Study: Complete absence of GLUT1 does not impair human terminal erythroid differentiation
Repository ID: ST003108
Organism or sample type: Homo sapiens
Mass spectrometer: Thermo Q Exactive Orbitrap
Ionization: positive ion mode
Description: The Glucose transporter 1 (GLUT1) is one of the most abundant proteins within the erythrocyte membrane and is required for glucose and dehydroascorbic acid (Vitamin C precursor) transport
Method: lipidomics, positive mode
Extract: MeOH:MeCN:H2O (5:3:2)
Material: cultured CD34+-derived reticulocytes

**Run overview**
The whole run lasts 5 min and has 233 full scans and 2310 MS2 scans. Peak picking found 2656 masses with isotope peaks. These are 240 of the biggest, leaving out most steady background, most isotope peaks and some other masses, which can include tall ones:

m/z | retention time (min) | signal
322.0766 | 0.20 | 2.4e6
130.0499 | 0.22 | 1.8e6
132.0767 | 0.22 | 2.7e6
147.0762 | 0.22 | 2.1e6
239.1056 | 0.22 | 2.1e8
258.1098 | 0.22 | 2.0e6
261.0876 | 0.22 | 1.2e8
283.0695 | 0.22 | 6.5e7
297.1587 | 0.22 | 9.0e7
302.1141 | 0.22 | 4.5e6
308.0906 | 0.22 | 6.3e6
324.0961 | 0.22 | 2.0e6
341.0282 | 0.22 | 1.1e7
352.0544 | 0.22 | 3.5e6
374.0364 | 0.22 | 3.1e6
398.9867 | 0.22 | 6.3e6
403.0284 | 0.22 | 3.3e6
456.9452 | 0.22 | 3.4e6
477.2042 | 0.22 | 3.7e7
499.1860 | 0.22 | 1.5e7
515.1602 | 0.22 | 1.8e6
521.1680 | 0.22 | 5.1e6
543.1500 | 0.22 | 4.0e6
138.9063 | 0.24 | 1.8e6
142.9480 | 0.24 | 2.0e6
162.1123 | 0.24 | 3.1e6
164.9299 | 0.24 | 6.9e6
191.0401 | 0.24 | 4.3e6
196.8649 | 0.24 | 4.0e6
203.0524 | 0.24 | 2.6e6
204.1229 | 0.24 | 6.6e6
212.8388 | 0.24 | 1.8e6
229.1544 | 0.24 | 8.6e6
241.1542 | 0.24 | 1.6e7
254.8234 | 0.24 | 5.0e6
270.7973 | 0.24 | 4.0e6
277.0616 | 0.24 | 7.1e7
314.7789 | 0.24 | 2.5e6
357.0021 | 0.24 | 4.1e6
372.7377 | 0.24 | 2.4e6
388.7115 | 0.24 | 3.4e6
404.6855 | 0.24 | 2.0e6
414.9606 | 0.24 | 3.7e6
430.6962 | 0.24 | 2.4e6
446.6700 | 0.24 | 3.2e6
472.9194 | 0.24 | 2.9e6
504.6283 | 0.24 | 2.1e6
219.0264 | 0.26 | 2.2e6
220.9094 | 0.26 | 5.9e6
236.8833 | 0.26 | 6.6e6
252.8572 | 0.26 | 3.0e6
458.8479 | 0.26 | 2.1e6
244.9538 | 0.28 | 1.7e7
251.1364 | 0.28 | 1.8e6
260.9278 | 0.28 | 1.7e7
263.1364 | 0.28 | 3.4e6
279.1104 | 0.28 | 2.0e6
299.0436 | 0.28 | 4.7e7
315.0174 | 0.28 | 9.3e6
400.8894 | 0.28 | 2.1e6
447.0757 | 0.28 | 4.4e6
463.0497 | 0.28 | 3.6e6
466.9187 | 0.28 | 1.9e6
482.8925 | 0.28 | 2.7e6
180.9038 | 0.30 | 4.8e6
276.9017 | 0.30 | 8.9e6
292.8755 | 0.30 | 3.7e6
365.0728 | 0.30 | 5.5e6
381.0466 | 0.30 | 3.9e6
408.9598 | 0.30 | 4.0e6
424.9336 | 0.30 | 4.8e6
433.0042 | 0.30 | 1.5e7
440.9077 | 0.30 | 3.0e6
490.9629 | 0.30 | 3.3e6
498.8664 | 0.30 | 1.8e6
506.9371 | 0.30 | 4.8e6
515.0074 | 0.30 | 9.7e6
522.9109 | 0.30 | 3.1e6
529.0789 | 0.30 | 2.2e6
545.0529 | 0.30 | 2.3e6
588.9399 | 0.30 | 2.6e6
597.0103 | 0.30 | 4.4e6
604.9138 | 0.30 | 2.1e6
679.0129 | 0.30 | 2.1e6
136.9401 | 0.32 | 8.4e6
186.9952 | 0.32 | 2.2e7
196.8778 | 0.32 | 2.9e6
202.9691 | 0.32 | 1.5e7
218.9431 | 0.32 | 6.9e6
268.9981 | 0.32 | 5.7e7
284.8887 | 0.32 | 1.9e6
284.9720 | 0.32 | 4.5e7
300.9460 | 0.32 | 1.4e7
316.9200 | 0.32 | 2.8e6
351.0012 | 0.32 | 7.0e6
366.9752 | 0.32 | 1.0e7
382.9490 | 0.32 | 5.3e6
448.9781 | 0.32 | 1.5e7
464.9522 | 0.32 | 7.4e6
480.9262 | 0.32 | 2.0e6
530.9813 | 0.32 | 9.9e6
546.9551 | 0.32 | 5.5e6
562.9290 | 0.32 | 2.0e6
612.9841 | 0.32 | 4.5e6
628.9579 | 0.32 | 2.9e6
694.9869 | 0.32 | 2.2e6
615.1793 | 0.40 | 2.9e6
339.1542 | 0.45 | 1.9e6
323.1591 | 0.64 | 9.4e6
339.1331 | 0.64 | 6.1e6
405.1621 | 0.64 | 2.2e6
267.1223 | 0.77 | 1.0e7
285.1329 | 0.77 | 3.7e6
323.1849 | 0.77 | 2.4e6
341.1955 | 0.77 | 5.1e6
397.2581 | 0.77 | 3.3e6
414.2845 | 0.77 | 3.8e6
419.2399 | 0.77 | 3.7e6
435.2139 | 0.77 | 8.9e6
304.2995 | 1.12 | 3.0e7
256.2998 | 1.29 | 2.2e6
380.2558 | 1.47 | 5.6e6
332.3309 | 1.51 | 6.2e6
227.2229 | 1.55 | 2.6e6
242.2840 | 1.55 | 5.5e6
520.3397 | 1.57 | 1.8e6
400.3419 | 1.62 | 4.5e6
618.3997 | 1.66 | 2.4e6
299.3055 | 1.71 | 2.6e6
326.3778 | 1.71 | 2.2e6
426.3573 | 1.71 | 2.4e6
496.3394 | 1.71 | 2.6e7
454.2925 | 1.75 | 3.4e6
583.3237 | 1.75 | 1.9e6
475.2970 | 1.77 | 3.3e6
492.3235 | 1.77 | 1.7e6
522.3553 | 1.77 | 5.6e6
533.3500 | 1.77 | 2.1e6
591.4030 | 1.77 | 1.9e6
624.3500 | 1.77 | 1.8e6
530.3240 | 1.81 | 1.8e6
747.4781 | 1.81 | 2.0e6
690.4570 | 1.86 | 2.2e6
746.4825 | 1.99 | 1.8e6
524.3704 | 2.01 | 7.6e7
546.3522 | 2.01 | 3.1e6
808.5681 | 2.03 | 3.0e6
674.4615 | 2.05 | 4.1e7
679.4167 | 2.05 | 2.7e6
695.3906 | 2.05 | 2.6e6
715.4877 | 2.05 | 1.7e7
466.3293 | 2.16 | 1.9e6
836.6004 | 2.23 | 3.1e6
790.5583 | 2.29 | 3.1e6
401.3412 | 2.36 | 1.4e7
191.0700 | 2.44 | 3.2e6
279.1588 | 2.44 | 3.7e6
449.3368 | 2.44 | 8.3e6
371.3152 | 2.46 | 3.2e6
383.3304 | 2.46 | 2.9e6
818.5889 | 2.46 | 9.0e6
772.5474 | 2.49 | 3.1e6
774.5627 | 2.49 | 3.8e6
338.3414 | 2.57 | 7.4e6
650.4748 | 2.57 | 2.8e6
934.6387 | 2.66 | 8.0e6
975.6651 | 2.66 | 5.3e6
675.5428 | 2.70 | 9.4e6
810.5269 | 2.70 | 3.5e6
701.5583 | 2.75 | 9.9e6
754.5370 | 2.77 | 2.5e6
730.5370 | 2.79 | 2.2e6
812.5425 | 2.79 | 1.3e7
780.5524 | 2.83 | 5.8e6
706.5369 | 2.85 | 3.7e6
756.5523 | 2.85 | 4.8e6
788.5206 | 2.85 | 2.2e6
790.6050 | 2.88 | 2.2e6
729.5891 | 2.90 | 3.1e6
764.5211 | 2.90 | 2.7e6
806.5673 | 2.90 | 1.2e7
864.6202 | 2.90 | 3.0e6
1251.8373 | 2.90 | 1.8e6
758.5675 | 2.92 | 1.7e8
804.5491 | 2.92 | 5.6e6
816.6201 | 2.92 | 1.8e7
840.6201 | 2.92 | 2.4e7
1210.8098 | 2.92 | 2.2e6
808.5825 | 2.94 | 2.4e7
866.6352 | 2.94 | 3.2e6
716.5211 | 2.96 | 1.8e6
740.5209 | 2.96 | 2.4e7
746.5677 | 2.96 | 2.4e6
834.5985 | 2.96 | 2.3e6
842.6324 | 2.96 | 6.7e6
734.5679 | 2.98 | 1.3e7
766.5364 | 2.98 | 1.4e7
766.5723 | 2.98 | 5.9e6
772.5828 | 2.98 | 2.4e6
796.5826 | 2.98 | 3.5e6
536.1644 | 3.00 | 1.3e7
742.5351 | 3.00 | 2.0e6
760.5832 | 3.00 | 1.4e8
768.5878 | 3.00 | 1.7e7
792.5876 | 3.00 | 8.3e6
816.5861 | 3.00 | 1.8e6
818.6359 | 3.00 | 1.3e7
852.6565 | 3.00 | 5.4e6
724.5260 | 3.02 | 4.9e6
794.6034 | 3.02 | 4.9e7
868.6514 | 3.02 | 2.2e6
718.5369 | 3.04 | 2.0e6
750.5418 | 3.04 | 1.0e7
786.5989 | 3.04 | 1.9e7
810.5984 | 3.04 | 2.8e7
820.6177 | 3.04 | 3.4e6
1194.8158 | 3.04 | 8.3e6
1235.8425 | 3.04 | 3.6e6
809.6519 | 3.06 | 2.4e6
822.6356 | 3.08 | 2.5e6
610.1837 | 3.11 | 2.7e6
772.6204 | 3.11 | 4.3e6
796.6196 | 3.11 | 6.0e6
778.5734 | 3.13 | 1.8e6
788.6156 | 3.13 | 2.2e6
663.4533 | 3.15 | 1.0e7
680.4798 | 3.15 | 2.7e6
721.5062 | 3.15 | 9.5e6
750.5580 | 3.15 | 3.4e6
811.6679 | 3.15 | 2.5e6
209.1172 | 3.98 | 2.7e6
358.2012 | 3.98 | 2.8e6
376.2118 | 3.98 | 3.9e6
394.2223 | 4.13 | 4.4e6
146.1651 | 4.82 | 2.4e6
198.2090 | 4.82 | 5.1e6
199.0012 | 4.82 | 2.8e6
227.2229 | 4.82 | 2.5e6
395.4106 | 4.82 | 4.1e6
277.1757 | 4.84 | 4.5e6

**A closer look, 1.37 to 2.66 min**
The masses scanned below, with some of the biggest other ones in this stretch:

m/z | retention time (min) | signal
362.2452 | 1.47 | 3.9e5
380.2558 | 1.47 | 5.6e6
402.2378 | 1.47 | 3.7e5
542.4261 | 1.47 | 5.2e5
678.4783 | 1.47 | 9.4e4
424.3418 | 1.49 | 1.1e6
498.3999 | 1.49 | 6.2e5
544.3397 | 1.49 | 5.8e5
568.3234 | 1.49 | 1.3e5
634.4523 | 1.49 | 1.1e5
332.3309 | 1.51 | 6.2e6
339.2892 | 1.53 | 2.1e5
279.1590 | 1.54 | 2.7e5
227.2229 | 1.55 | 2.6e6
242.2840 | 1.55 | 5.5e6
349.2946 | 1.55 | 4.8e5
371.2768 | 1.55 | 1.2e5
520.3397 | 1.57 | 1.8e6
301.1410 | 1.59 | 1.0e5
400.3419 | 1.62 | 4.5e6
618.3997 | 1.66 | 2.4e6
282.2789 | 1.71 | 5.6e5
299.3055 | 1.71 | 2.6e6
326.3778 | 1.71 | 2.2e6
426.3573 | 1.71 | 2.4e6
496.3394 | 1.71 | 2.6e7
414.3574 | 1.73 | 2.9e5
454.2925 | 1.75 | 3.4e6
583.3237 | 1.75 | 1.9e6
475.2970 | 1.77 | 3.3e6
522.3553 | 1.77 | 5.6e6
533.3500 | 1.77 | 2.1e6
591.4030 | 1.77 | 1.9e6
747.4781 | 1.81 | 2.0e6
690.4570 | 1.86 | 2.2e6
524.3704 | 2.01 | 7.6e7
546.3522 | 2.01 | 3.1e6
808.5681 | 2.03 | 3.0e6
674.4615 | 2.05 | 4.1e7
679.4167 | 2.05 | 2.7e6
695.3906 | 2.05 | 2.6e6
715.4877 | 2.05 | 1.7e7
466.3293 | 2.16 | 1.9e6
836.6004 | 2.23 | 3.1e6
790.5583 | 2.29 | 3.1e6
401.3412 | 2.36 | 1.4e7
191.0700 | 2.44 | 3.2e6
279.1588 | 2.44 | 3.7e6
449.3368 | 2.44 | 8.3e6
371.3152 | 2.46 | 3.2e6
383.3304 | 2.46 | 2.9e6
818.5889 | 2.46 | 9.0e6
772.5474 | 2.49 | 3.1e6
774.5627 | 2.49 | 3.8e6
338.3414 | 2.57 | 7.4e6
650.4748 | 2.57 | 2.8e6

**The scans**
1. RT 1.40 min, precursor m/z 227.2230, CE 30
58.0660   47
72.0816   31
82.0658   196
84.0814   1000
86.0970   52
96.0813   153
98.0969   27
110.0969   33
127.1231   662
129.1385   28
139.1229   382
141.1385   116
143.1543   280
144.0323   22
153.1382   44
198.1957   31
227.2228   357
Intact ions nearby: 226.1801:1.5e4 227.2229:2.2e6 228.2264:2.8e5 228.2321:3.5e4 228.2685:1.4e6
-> Likely formula C12H26N4 ([M+H]+, ion C12H27N4+).
Candidates for C12H26N4 [M+H]+, with the chance of each:
  1,5,9,13-tetrazacyclohexadec-13-ene, C1=NCCCNCCCNCCCNCC1 (0.28)
  2-[4-(1,3-diazinan-2-yl)butyl]-1,3-diazinane, C1CNC(CCCCC2NCCCN2)NC1 (0.06)
  1,4,8,11-tetrazabicyclo[6.6.2]hexadecane, C1CNCCN2CCCNCCN(C1)CC2 (0.05)
  1-[4-(1,3-diazinan-2-yl)butyl]-1,3-diazinane, C1CNC(CCCCN2CCCNC2)NC1 (0.03)
  not listed (0.58)
Annotated peaks:
  227.2228 precursor
  153.1382 C9H17N2+ (loss of C3H10N2)
  143.1543 C8H19N2+ (loss of C4H8N2)
  141.1385 C8H17N2+ (loss of C4H10N2)
  139.1229 C8H15N2+ (loss of C4H12N2)
  127.1231 C7H15N2+
  96.0813 C6H10N+
  86.0970 C5H12N+
  84.0814 C5H10N+
  82.0658 C5H8N+
  58.0660 C3H8N+

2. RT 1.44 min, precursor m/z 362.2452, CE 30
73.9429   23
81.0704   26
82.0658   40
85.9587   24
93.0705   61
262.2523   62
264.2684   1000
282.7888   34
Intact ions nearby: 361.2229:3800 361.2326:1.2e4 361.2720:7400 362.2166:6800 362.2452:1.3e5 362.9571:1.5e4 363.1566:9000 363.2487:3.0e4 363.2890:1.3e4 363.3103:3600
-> Likely the lipid SPBP 18:1;O2 (C18H38NO5P, [M+H-H2O]+).
Annotated peaks:
  264.2684 C18H34N+ (loss of H3PO4)
  93.0705 C7H9+
  82.0658 C5H8N+

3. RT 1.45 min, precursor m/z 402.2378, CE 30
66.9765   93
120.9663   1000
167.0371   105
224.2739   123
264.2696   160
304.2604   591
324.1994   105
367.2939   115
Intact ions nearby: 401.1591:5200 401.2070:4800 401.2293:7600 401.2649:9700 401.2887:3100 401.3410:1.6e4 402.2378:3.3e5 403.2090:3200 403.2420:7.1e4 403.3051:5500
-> The ion is C18H38NNaO5P+. Much of the strong signal is not assigned to this ion.

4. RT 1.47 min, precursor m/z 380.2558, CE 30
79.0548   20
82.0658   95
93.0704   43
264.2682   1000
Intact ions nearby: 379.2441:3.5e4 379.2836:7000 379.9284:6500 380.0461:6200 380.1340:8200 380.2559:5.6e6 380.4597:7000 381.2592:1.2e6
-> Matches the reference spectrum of SPBP 18:1;O2: C18H38NO5P, ion [M+H]+. The places of the oxygens and of any double bond are not determined.
Annotated peaks:
  93.0704 C7H9+
  82.0658 C5H8N+
  79.0548 C6H7+

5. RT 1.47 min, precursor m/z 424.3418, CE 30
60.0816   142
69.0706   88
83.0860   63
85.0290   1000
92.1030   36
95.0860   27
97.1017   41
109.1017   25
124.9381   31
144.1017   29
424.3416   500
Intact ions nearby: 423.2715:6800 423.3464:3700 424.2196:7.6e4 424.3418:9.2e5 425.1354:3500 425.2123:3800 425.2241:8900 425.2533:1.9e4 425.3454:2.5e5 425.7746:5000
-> The ion is C25H46NO4+.
Annotated peaks:
  424.3416 precursor
  97.1017 C7H13+
  85.0290 C4H5O2+
  83.0860 C6H11+
  69.0706 C5H9+
  60.0816 C3H10N+

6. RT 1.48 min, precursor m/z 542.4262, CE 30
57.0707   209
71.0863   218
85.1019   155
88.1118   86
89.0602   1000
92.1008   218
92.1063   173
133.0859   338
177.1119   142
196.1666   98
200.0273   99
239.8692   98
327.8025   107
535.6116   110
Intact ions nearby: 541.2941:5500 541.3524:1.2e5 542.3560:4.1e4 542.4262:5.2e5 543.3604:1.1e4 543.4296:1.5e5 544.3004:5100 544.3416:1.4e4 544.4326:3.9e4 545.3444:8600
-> Tentatively CCCCCCCCCCCOCCOCCOCCOCCOCCOCCOCCOCCO or a related isomer (C27H56O9, [M+NH4]+). Class: Organooxygen compounds.
Annotated peaks:
  177.1119 C8H17O4+
  133.0859 C6H13O3+
  89.0602 C4H9O2+
  85.1019 C6H13+
  71.0863 C5H11+
  57.0707 C4H9+

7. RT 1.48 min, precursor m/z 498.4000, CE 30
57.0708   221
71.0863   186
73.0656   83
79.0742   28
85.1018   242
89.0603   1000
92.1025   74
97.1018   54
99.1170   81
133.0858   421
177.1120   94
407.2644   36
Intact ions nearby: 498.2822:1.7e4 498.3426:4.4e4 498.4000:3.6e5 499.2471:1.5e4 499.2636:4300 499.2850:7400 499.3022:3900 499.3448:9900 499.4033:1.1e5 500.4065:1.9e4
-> Tentatively CCCCCCCCCCCOCCOCCOCCOCCOCCOCCOCCO or a related isomer (C25H52O8, [M+NH4]+). Class: Organooxygen compounds.
Annotated peaks:
  177.1120 C8H17O4+
  133.0858 C6H13O3+
  99.1170 C7H15+
  97.1018 C7H13+
  89.0603 C4H9O2+
  85.1018 C6H13+
  73.0656 C4H9O+
  71.0863 C5H11+
  57.0708 C4H9+

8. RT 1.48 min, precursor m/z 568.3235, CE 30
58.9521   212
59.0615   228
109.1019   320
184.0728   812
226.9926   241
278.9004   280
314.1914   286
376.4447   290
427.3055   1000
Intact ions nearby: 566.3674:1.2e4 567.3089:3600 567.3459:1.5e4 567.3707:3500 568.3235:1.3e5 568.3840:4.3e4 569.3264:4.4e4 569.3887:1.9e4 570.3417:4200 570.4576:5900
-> Losses from the precursor: C2H8NO4P to 427.3055.

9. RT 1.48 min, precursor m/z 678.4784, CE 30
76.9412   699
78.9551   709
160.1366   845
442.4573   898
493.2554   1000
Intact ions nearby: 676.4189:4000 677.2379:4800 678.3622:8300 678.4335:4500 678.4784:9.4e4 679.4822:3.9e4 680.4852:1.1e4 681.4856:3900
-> Tentative composition C35H68NO11+. A better scan would help confirm this. Much of the strong signal is not assigned to this ion.

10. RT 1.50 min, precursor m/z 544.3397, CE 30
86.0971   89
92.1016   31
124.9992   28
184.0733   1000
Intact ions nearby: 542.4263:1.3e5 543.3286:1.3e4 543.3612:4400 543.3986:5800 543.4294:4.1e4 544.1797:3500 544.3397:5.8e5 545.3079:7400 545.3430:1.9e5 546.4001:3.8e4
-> A weak lead: LPC 20:4, C28H50NO7P, [M+H]+.
Annotated peaks:
  184.0733 C5H15NO4P+
  86.0971 C5H12N+

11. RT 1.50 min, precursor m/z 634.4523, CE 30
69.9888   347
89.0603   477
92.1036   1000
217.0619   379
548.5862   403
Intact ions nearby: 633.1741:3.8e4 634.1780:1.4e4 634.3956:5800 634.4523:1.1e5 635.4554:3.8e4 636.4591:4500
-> Tentative composition C33H64NO10+. Much of the strong signal is not assigned to this ion.

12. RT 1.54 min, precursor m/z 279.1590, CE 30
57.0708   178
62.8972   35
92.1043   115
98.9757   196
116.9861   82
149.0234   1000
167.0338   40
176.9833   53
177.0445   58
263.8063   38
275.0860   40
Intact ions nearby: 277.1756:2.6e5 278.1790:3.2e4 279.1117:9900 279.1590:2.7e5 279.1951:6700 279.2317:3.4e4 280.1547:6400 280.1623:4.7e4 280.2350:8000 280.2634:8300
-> Tentatively MEHP, CCCCC(CC)COC(=O)c1ccccc1C(=O)O (C16H22O4, [M+H]+). Class: Benzene and substituted derivatives.
Candidates for C16H22O4 [M+H]+, with the chance of each:
  MEHP, CCCCC(CC)COC(=O)c1ccccc1C(=O)O (0.55)
  Dibutyl phthalate, CCCCOC(=O)c1ccccc1C(=O)OCCCC (0.08)
  Octyl hydrogen phthalate, CCCCCCCCOC(=O)c1ccccc1C(=O)O (0.06)
  Diisobutyl phthalate, CC(C)COC(=O)c1ccccc1C(=O)OCC(C)C (0.04)
  not listed (0.27)
Annotated peaks:
  149.0234 C8H5O3+
  57.0708 C4H9+

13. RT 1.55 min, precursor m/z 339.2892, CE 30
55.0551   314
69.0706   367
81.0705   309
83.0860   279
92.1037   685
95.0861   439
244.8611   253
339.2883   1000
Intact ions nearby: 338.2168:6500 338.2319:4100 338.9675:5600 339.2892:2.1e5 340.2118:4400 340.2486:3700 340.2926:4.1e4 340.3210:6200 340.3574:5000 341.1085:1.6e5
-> The ion is C21H39O3+.
Candidates for C21H38O3 [M+H]+, with the chance of each:
  1,3-dioxacyclotricos-13-en-2-one, O=C1OCCCCCCCCCC=CCCCCCCCCCO1 (0.08)
  not listed (0.92)
Annotated peaks:
  339.2883 precursor
  95.0861 C7H11+
  83.0860 C6H11+
  81.0705 C6H9+
  69.0706 C5H9+
  55.0551 C4H7+

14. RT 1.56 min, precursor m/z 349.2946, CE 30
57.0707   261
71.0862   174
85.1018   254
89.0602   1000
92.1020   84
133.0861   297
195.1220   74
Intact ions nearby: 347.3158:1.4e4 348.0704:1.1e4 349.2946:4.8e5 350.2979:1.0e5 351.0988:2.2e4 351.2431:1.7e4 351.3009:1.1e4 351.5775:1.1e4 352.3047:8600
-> Likely 2-[2-[2-(2-undecoxyethoxy)ethoxy]ethoxy]ethanol, CCCCCCCCCCCOCCOCCOCCOCCO or a close isomer (C19H40O5, [M+H]+). Class: Organooxygen compounds.
Annotated peaks:
  85.1018 C6H13+
  71.0862 C5H11+
  57.0707 C4H9+

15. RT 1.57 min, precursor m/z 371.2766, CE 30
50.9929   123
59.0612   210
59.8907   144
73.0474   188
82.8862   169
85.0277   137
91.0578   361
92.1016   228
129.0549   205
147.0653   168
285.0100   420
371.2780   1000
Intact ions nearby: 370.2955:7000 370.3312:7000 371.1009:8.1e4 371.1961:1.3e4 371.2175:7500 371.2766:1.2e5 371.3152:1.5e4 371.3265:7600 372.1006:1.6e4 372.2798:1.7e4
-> Appears at about the same time as scan 14, and the two masses fit one molecule, C19H40O5, as [M+H]+ there and [M+Na]+ here. So this ion is probably C19H40NaO5+.

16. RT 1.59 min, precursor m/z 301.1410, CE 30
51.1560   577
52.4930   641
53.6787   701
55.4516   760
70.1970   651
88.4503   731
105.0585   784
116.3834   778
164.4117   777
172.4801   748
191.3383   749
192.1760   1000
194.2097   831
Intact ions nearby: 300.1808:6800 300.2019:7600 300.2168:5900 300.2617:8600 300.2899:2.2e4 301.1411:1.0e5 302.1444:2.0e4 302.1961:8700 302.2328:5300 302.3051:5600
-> The ion is C16H22NaO4+. Another ion of the same compound would help confirm this. Much of the strong signal is not assigned to this ion.

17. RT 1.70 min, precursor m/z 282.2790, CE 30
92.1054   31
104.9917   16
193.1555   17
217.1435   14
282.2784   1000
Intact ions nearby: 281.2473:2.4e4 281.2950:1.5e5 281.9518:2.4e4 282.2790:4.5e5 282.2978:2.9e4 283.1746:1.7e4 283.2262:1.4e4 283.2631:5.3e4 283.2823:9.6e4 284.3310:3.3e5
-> Tentative composition C18H36NO+.

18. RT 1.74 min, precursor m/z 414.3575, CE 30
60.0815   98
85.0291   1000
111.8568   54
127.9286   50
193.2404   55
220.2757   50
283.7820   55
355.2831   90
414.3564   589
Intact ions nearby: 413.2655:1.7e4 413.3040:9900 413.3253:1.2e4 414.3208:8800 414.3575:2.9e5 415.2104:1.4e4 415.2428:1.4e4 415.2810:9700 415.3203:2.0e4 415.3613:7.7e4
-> Ranked ion formulas (unconfirmed): C24H48NO4+ 0.78. Under C24H48NO4+: fragments: 85.0291 C4H5O2+, 60.0815 C3H10N+.

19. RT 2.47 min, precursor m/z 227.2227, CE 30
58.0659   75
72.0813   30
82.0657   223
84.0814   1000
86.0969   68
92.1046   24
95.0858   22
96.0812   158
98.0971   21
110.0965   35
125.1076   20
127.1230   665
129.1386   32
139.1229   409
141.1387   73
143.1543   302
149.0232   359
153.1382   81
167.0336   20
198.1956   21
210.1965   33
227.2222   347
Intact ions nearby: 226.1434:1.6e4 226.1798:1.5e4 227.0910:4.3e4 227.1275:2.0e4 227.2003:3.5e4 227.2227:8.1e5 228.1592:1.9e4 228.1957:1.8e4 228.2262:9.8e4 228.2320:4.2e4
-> Likely formula C12H26N4 ([M+H]+, ion C12H27N4+).
Candidates for C12H26N4 [M+H]+, with the chance of each:
  1,5,9,13-tetrazacyclohexadec-13-ene, C1=NCCCNCCCNCCCNCC1 (0.28)
  2-[4-(1,3-diazinan-2-yl)butyl]-1,3-diazinane, C1CNC(CCCCC2NCCCN2)NC1 (0.06)
  1,4,8,11-tetrazabicyclo[6.6.2]hexadecane, C1CNCCN2CCCNCCN(C1)CC2 (0.05)
  1-[4-(1,3-diazinan-2-yl)butyl]-1,3-diazinane, C1CNC(CCCCN2CCCNC2)NC1 (0.03)
  not listed (0.58)
Annotated peaks:
  227.2222 precursor
  153.1382 C9H17N2+ (loss of C3H10N2)
  143.1543 C8H19N2+ (loss of C4H8N2)
  141.1387 C8H17N2+ (loss of C4H10N2)
  139.1229 C8H15N2+ (loss of C4H12N2)
  127.1230 C7H15N2+
  96.0812 C6H10N+
  86.0969 C5H12N+
  84.0814 C5H10N+
  82.0657 C5H8N+
  58.0659 C3H8N+

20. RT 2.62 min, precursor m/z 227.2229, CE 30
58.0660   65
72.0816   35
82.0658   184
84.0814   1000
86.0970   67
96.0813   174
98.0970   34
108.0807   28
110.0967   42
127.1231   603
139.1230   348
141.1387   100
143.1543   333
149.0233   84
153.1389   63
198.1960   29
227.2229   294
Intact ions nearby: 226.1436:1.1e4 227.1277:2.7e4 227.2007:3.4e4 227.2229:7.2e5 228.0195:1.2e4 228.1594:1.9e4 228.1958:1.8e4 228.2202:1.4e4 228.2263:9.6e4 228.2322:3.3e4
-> Likely formula C12H26N4 ([M+H]+, ion C12H27N4+).
Candidates for C12H26N4 [M+H]+, with the chance of each:
  1,5,9,13-tetrazacyclohexadec-13-ene, C1=NCCCNCCCNCCCNCC1 (0.28)
  2-[4-(1,3-diazinan-2-yl)butyl]-1,3-diazinane, C1CNC(CCCCC2NCCCN2)NC1 (0.06)
  1,4,8,11-tetrazabicyclo[6.6.2]hexadecane, C1CNCCN2CCCNCCN(C1)CC2 (0.05)
  1-[4-(1,3-diazinan-2-yl)butyl]-1,3-diazinane, C1CNC(CCCCN2CCCNC2)NC1 (0.03)
  not listed (0.58)
Annotated peaks:
  227.2229 precursor
  153.1389 C9H17N2+ (loss of C3H10N2)
  143.1543 C8H19N2+ (loss of C4H8N2)
  141.1387 C8H17N2+ (loss of C4H10N2)
  139.1230 C8H15N2+ (loss of C4H12N2)
  127.1231 C7H15N2+
  110.0967 C7H12N+
  96.0813 C6H10N+
  86.0970 C5H12N+
  84.0814 C5H10N+
  82.0658 C5H8N+
  58.0660 C3H8N+

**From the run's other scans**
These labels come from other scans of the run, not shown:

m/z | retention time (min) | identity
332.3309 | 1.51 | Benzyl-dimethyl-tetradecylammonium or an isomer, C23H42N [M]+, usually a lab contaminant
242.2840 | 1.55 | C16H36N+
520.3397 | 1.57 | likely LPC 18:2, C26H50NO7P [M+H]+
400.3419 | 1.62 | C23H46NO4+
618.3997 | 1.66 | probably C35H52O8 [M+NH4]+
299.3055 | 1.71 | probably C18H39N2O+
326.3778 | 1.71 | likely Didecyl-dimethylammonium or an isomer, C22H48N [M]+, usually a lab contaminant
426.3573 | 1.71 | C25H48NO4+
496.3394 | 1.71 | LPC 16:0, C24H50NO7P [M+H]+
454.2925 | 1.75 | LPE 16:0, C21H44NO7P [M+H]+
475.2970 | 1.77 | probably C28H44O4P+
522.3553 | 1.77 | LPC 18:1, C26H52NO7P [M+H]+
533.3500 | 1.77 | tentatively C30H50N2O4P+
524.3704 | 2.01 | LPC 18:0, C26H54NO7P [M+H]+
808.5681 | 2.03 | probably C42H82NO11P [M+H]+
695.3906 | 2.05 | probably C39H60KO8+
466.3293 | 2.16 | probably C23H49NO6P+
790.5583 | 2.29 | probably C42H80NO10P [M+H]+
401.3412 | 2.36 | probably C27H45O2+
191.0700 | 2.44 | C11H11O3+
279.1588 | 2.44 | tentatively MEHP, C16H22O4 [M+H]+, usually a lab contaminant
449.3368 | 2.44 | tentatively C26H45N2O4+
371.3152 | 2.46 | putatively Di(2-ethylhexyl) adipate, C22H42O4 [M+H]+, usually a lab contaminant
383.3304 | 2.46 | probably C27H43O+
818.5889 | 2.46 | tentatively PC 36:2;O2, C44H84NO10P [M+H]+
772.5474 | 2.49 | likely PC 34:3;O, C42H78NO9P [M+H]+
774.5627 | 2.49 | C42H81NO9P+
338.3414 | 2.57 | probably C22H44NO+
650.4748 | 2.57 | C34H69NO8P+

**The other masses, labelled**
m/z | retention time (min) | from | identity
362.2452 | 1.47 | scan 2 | likely SPBP 18:1;O2, C18H38NO5P [M+H-H2O]+
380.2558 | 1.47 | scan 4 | putatively SPBP 18:1;O2, C18H38NO5P [M+H]+
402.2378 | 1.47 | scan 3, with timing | probably [M+Na]+ of the molecule that gives 380.2558 (putatively SPBP 18:1;O2)
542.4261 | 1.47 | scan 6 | tentatively CCCCCCCCCCCOCCOCCOCCOCCOCCOCCOCCOCCO or an isomer, C27H56O9 [M+NH4]+, usually a lab contaminant
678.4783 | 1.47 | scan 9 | tentatively C35H68NO11+ (the spectrum may be mixed)
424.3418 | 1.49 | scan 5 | C25H46NO4+
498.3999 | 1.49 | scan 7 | tentatively CCCCCCCCCCCOCCOCCOCCOCCOCCOCCOCCO or an isomer, C25H52O8 [M+NH4]+, usually a lab contaminant
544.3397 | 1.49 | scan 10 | tentatively LPC 20:4, C28H50NO7P [M+H]+
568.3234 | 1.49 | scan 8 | unknown
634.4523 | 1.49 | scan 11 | tentatively C33H64NO10+ (the spectrum may be mixed)
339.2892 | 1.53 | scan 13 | C21H39O3+
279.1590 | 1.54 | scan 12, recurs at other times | tentatively MEHP, C16H22O4 [M+H]+, usually a lab contaminant (perhaps background, or a peak's tail)
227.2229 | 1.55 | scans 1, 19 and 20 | probably C12H26N4 [M+H]+
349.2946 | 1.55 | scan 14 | likely 2-[2-[2-(2-undecoxyethoxy)ethoxy]ethoxy]ethanol or an isomer, C19H40O5 [M+H]+, usually a lab contaminant
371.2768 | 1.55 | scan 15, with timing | probably [M+Na]+ of the molecule that gives 349.2946 (C19H40O5), usually a lab contaminant
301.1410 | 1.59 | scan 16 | probably C16H22NaO4+ (the spectrum may be mixed)
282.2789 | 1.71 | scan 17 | tentatively C18H36NO+
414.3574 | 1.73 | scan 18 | unknown
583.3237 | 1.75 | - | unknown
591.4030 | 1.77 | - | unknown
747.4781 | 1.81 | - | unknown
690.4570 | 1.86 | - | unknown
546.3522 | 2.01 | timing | probably [M+Na]+ of the molecule that gives 524.3704 (LPC 18:0)
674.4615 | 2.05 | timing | probably [M+NH4]+ of the molecule that gives 695.3906 (C39H60O8)
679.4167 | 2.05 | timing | probably [M+Na]+ of the molecule that gives 695.3906 (C39H60O8)
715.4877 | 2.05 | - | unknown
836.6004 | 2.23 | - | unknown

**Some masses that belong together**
- At 1.47 min, 2 masses probably come from one molecule, putatively SPBP 18:1;O2 (C18H38NO5P): 380.2558 [M+H]+ and 402.2378 [M+Na]+.
- At 1.55 min, 2 masses probably come from one molecule, likely 2-[2-[2-(2-undecoxyethoxy)ethoxy]ethoxy]ethanol or an isomer (C19H40O5), usually a lab contaminant: 349.2946 [M+H]+ and 371.2768 [M+Na]+.
- At 2.01 min, 2 masses probably come from one molecule, LPC 18:0 (C26H54NO7P): 524.3704 [M+H]+ and 546.3522 [M+Na]+.
- At 2.05 min, 3 masses probably come from one molecule, C39H60O8: 695.3906 [M+K]+, 679.4167 [M+Na]+ and 674.4615 [M+NH4]+.